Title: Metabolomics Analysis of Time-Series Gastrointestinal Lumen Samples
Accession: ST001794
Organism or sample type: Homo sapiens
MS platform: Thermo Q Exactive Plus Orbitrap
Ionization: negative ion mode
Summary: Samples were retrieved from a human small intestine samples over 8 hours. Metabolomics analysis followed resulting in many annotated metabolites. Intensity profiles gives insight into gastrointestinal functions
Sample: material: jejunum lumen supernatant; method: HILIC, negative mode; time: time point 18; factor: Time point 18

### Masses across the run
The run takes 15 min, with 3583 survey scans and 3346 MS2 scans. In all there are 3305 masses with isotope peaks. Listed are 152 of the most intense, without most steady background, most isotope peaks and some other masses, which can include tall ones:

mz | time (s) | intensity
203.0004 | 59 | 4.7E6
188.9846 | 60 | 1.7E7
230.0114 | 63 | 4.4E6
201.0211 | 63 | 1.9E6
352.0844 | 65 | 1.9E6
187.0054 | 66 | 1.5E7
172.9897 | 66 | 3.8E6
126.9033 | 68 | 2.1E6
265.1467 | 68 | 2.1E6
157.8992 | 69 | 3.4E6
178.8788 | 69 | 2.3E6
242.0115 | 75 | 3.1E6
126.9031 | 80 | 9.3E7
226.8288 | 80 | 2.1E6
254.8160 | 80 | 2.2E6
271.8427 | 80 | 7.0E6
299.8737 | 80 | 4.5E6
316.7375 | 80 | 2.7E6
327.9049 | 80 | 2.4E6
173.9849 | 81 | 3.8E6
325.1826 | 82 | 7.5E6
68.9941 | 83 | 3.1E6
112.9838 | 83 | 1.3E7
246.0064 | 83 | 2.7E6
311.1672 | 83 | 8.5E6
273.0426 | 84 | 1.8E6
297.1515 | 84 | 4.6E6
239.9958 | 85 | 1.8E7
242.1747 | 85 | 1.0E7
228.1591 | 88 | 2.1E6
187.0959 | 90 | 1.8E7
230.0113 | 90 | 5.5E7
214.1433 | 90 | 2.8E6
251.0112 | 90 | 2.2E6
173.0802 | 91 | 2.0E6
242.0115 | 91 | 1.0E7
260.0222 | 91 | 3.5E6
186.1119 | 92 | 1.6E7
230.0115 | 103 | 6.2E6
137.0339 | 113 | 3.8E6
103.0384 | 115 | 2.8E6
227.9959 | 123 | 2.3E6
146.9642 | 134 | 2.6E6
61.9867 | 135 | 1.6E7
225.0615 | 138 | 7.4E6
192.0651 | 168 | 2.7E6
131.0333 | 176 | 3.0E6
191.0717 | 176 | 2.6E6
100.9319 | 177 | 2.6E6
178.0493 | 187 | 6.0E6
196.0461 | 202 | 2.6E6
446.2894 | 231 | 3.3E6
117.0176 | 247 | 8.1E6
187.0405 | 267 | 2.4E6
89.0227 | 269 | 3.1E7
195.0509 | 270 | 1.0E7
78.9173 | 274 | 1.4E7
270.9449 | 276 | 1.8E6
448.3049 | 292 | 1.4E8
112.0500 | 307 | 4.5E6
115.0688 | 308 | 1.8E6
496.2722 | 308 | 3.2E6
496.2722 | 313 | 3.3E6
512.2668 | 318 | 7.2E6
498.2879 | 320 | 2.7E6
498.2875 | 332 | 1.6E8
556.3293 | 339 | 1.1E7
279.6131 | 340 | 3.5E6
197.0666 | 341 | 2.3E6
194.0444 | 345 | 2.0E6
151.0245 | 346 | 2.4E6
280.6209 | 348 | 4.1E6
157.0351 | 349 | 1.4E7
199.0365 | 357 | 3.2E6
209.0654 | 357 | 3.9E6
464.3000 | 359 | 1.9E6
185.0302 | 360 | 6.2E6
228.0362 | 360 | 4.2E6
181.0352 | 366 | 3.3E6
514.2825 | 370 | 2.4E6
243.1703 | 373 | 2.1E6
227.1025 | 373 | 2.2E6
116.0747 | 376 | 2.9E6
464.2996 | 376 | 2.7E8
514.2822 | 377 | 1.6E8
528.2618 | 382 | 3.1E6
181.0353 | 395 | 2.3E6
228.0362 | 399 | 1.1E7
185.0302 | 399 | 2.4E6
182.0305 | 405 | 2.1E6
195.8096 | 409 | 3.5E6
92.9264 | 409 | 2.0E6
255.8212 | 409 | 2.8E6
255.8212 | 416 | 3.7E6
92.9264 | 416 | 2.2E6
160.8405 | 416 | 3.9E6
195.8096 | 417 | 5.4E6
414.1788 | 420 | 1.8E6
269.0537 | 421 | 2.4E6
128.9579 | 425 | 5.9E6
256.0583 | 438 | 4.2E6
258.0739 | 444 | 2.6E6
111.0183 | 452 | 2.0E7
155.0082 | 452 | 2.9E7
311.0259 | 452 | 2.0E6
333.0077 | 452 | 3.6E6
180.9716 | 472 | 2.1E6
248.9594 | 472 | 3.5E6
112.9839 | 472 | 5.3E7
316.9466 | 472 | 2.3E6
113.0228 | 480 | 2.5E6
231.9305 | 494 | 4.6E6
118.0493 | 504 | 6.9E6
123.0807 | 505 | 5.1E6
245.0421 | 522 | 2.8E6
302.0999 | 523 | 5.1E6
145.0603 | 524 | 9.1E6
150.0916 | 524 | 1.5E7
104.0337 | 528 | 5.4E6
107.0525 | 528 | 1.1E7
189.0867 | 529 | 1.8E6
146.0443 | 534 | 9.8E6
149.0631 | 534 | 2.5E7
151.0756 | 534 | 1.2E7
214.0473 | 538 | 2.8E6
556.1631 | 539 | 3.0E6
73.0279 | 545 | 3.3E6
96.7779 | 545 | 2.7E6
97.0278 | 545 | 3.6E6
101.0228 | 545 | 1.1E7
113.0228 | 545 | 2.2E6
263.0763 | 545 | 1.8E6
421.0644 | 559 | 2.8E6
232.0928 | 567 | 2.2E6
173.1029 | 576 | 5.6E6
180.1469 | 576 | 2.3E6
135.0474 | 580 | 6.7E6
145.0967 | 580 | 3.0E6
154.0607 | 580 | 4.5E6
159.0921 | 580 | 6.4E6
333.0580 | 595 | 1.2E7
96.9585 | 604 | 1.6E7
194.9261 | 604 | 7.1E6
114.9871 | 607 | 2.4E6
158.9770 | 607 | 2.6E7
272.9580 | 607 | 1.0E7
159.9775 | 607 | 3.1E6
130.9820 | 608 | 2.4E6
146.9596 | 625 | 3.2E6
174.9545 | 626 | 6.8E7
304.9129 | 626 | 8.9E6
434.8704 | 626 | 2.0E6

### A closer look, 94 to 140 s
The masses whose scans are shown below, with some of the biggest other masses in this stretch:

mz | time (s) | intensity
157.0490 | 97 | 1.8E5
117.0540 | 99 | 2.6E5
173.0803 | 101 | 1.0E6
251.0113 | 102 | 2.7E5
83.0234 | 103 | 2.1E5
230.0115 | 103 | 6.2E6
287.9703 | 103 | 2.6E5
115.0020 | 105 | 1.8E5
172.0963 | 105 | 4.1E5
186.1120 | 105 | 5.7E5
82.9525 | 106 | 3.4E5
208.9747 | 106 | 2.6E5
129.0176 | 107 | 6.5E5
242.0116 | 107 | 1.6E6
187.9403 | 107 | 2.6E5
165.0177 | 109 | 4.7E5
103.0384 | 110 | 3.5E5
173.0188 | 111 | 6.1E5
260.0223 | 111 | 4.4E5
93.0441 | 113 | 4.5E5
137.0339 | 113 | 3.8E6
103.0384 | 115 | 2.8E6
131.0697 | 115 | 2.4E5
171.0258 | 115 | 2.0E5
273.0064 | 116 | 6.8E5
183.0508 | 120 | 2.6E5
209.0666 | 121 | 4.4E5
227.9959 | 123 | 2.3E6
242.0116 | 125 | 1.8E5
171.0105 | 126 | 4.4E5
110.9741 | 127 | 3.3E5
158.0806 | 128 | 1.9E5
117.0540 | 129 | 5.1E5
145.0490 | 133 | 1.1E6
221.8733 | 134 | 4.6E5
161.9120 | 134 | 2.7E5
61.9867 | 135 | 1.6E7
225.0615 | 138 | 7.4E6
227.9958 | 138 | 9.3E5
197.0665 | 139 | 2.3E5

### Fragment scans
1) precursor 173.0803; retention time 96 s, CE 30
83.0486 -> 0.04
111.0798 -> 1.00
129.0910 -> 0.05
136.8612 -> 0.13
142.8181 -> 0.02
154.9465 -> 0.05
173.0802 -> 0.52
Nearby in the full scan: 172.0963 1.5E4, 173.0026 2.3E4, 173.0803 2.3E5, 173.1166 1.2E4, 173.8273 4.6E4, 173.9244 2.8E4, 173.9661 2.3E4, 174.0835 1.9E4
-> Likely Suberic acid, O=C(O)CCCCCCC(=O)O (C8H14O4, [M-H]-). (p = 0.80).
Candidates for C8H14O4 [M-H]-, with the chance of each:
- 0.80 Suberic acid, O=C(O)CCCCCCC(=O)O
- 0.20 other
Peaks:
- 173.0802 C8H13O4- precursor
- 129.0910 C7H13O2- (loss of CO2)
- 111.0798 C7H11O- (loss of CH2O3)

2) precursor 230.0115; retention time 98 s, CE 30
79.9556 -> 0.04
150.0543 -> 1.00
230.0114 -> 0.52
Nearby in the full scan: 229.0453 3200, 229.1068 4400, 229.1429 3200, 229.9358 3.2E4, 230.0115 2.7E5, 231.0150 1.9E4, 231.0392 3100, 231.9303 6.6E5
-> Likely Paracetamol sulfate, CC(=O)Nc1ccc(OS(=O)(=O)O)cc1 or a close isomer (C8H9NO5S, [M-H]-). (p = 0.81).
Candidates for C8H9NO5S [M-H]-, with the chance of each:
- 0.44 Paracetamol sulfate, CC(=O)Nc1ccc(OS(=O)(=O)O)cc1
- 0.56 other
Peaks:
- 230.0114 C8H8NO5S- precursor
- 150.0543 C8H8NO2- (loss of SO3)

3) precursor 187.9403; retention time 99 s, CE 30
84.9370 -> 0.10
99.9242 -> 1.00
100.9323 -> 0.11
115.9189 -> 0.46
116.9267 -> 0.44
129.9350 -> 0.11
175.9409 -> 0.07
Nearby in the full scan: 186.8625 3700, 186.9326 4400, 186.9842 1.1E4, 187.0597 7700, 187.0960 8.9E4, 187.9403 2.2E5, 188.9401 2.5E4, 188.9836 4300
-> Reads as inorganic or metal-containing ion. (p = 0.80)

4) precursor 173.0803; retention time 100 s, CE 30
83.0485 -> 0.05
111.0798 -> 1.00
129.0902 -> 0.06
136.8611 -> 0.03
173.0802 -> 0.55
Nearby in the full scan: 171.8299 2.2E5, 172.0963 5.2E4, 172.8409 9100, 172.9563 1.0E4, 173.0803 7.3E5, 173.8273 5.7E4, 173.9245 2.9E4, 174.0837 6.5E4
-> Likely Suberic acid, O=C(O)CCCCCCC(=O)O (C8H14O4, [M-H]-). (p = 0.82). Class: Fatty Acyls.
Candidates for C8H14O4 [M-H]-, with the chance of each:
- 0.82 Suberic acid, O=C(O)CCCCCCC(=O)O
- 0.18 other
Peaks:
- 173.0802 C8H13O4- precursor
- 129.0902 C7H13O2- (loss of CO2)
- 111.0798 C7H11O- (loss of CH2O3)
- 83.0485 C5H7O- (loss of C3H6O3)

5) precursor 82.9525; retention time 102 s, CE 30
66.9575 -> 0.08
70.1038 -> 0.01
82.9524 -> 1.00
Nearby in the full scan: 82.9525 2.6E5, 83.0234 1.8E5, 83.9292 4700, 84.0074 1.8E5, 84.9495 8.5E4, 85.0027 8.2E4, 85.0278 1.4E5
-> Reads as inorganic or metal-containing ion. This scan alone may not settle the call. (p = 0.76)

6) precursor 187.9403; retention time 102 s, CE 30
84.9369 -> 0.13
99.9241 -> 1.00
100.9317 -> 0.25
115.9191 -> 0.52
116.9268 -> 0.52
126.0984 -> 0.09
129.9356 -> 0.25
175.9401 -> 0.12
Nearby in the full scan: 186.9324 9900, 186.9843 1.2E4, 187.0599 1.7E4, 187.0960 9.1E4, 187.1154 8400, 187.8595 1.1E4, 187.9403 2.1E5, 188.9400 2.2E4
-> Reads as inorganic or metal-containing ion. (p = 0.80)

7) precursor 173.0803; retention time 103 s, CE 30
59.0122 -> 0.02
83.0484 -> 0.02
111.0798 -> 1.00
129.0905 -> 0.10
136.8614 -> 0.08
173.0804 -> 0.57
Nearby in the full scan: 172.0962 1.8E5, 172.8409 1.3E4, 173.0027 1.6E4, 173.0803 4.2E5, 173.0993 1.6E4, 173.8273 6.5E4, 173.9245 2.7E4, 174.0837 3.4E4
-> Ion C8H13O4-, likely [M-H]- of C8H14O4; structure open. (p = 0.85).
Candidates for C8H14O4 [M-H]-, with the chance of each:
- 0.22 Suberic acid, O=C(O)CCCCCCC(=O)O
- 0.07 2,4-dimethyladipic acid, CC(CC(=O)O)CC(C)C(=O)O
- 0.71 other
Peaks:
- 173.0804 C8H13O4- precursor
- 129.0905 C7H13O2- (loss of CO2)
- 111.0798 C7H11O- (loss of CH2O3)

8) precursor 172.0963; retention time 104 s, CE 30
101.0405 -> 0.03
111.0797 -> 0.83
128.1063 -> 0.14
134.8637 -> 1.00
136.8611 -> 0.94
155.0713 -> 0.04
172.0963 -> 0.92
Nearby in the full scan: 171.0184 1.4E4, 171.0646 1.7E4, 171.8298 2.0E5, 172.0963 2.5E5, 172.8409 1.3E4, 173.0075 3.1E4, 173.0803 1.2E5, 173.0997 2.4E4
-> Tentative composition C8H14NO3-.

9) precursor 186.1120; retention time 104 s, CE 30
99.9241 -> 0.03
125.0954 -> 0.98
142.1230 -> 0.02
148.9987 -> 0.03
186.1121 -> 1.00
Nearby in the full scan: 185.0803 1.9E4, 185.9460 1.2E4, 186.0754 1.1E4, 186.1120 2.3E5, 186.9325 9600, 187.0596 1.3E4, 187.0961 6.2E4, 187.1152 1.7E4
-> Tentatively 9-amino-9-oxononanoic acid, NC(=O)CCCCCCCC(=O)O (C9H17NO3, [M-H]-). This scan alone may not settle the call. (p = 0.56).
Candidates for C9H17NO3 [M-H]-, with the chance of each:
- 0.56 9-amino-9-oxononanoic acid, NC(=O)CCCCCCCC(=O)O
- 0.04 8-amino-2-methyl-8-oxooctanoic acid, CC(CCCCCC(N)=O)C(=O)O
- 0.40 other
Peaks:
- 186.1121 C9H16NO3- precursor
- 125.0954 C8H13O- (loss of CH3NO2)

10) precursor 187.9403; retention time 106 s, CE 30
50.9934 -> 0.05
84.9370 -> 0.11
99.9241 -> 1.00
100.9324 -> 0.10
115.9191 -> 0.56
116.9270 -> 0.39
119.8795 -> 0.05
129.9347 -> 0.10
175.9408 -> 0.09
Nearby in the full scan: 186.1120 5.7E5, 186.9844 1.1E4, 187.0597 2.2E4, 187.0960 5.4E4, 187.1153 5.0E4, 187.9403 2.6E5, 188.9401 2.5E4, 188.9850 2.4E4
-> Reads as inorganic or metal-containing ion. (p = 0.80)

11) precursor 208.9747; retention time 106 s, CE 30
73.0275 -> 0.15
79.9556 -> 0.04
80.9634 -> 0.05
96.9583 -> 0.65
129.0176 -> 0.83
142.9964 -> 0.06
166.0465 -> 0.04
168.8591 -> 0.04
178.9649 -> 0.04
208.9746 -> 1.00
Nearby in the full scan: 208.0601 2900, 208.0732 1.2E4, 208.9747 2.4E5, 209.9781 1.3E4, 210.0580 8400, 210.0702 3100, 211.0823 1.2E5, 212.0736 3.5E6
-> Tentative composition C5H5O7S-. (p = 0.62).
Peaks:
- 208.9746 C5H5O7S- precursor
- 178.9649 C4H3O6S- (loss of CH2O)
- 142.9964 C5H3O5- (loss of H2O2S)
- 129.0176 C5H5O4- (loss of SO3)
- 96.9583 HO4S-
- 80.9634 HO3S-

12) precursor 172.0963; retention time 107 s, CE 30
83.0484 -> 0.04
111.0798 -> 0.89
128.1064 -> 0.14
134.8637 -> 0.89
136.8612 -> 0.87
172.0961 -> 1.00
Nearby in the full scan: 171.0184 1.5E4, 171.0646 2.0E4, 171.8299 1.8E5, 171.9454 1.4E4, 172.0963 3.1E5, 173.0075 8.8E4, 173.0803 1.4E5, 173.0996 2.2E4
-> Tentative composition C8H14NO3-.

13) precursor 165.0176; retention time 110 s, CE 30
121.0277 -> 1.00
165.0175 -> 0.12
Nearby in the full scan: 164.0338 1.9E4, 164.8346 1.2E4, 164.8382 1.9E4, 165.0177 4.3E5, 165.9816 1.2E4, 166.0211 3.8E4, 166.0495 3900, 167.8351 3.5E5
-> Ion C8H5O4-, likely [M-H]- of C8H6O4; structure open. (p = 0.96).
Peaks:
- 165.0175 C8H5O4- precursor
- 121.0277 C7H5O2- (loss of CO2)

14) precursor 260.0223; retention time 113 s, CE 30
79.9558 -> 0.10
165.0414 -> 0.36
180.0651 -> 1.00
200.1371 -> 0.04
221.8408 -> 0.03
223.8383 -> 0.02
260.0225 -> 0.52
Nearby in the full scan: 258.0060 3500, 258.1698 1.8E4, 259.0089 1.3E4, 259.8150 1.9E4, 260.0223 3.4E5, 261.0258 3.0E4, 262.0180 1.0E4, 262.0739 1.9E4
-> Ion C9H10NO6S-, likely [M-H]- of C9H11NO6S; structure open. (p = 1.00).
Candidates for C9H11NO6S [M-H]-, with the chance of each:
- 0.33 (4-acetamido-2-methoxyphenyl) hydrogen sulfate, COc1cc(NC(C)=O)ccc1OS(=O)(=O)O
- 0.67 other
Peaks:
- 260.0225 C9H10NO6S- precursor
- 180.0651 C9H10NO3- (loss of SO3)
- 165.0414 C8H7NO3-•

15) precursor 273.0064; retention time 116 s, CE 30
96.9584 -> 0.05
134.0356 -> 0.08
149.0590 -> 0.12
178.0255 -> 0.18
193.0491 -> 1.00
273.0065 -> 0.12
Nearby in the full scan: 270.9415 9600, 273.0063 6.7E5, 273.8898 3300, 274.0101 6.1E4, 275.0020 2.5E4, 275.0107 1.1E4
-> Ion C10H9O7S-, likely [M-H]- of C10H10O7S; structure open. (p = 1.00). Class: Cinnamic acids and derivatives.
Candidates for C10H10O7S [M-H]-, with the chance of each:
- 0.48 ferulic acid 4-sulfate, COc1cc(C=CC(=O)O)ccc1OS(=O)(=O)O
- 0.09 Isoferulic acid 3-sulfate, COc1ccc(C=CC(=O)O)cc1OS(=O)(=O)O
- 0.43 other
Peaks:
- 273.0065 C10H9O7S- precursor
- 193.0491 C10H9O4- (loss of SO3)
- 178.0255 C9H6O4-•
- 149.0590 C9H9O2-
- 96.9584 HO4S-

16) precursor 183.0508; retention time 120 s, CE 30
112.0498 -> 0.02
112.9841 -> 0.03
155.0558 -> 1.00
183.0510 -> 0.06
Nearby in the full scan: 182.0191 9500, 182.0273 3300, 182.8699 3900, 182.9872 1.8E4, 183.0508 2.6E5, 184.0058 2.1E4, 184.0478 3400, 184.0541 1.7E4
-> Neutral losses: CO to 155.0558. Candidate ion formulas, none certain: C6H7N4O3-, score 0.41. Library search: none.

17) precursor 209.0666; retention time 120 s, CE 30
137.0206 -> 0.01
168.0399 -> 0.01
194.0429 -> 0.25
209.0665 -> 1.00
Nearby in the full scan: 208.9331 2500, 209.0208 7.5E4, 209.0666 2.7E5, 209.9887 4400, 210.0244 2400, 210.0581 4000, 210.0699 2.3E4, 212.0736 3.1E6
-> Ion formula C8H9N4O3-; adduct and structure open. (p = 0.92).
Peaks:
- 209.0665 C8H9N4O3- precursor
- 194.0429 C7H6N4O3-•

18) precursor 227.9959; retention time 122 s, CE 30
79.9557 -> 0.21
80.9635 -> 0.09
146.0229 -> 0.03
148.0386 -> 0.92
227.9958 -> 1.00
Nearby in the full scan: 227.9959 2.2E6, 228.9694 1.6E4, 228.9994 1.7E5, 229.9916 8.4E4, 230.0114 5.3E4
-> Ion C8H6NO5S-, likely [M-H]- of C8H7NO5S; structure open. (p = 1.00).
Candidates for C8H7NO5S [M-H]-, with the chance of each:
- 0.24 (2-oxo-1,3-dihydroindol-5-yl) hydrogen sulfate, O=C1Cc2cc(OS(=O)(=O)O)ccc2N1
- 0.06 (5-hydroxy-1H-indol-6-yl) hydrogen sulfate, O=S(=O)(O)Oc1cc2[nH]ccc2cc1O
- 0.05 5,6-dihydroxyindole-1-sulfonic acid, O=S(=O)(O)n1ccc2cc(O)c(O)cc21
- 0.65 other
Peaks:
- 227.9958 C8H6NO5S- precursor
- 148.0386 C8H6NO2- (loss of SO3)
- 80.9635 HO3S-

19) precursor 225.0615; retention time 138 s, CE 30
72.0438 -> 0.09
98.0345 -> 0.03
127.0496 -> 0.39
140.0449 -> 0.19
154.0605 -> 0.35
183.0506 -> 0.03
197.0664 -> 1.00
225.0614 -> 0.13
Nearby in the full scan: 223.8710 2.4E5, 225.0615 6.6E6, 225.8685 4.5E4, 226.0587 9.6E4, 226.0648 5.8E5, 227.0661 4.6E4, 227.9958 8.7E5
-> Ion formula C8H9N4O4-; adduct and structure open. (p = 1.00). Class: Organonitrogen compounds.
Peaks:
- 225.0614 C8H9N4O4- precursor
- 197.0664 C7H9N4O3- (loss of CO)
- 154.0605 C6H8N3O2- (loss of C2HNO2)
- 140.0449 C5H6N3O2- (loss of C3H3NO2)
- 127.0496 C5H7N2O2- (loss of C3H2N2O2)
- 72.0438 C3H6NO-

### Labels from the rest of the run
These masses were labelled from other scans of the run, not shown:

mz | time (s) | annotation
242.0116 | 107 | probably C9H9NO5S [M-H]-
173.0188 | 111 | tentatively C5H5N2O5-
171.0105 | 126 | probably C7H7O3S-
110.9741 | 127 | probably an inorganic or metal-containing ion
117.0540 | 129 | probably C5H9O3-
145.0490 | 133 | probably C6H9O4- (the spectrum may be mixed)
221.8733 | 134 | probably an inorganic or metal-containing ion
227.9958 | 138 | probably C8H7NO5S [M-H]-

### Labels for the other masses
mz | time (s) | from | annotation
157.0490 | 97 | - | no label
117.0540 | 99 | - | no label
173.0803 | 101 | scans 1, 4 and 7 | likely Suberic acid, C8H14O4 [M-H]-
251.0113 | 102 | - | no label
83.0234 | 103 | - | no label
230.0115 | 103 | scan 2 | likely Paracetamol sulfate or an isomer, C8H9NO5S [M-H]-
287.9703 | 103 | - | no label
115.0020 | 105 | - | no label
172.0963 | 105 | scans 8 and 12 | tentatively C8H14NO3-
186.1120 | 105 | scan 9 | tentatively 9-amino-9-oxononanoic acid, C9H17NO3 [M-H]-
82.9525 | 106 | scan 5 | probably an inorganic or metal-containing ion
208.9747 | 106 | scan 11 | tentatively C5H5O7S-
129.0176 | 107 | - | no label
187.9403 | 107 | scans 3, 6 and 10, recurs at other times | probably an inorganic or metal-containing ion (perhaps background, or a peak's tail)
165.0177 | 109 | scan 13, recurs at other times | probably C8H6O4 [M-H]- (perhaps background, or a peak's tail)
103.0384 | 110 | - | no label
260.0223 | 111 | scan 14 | probably C9H11NO6S [M-H]-
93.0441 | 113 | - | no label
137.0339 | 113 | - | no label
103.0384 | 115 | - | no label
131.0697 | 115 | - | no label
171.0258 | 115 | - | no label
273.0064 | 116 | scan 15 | probably C10H10O7S [M-H]-
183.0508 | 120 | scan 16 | no label
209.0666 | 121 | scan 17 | C8H9N4O3-
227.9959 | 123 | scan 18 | probably C8H7NO5S [M-H]-
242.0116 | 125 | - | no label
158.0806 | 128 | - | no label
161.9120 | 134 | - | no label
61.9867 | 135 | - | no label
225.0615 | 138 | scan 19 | C8H9N4O4-
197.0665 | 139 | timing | probably an in-source fragment of the molecule that gives 225.0615 (C8H9N4O4-)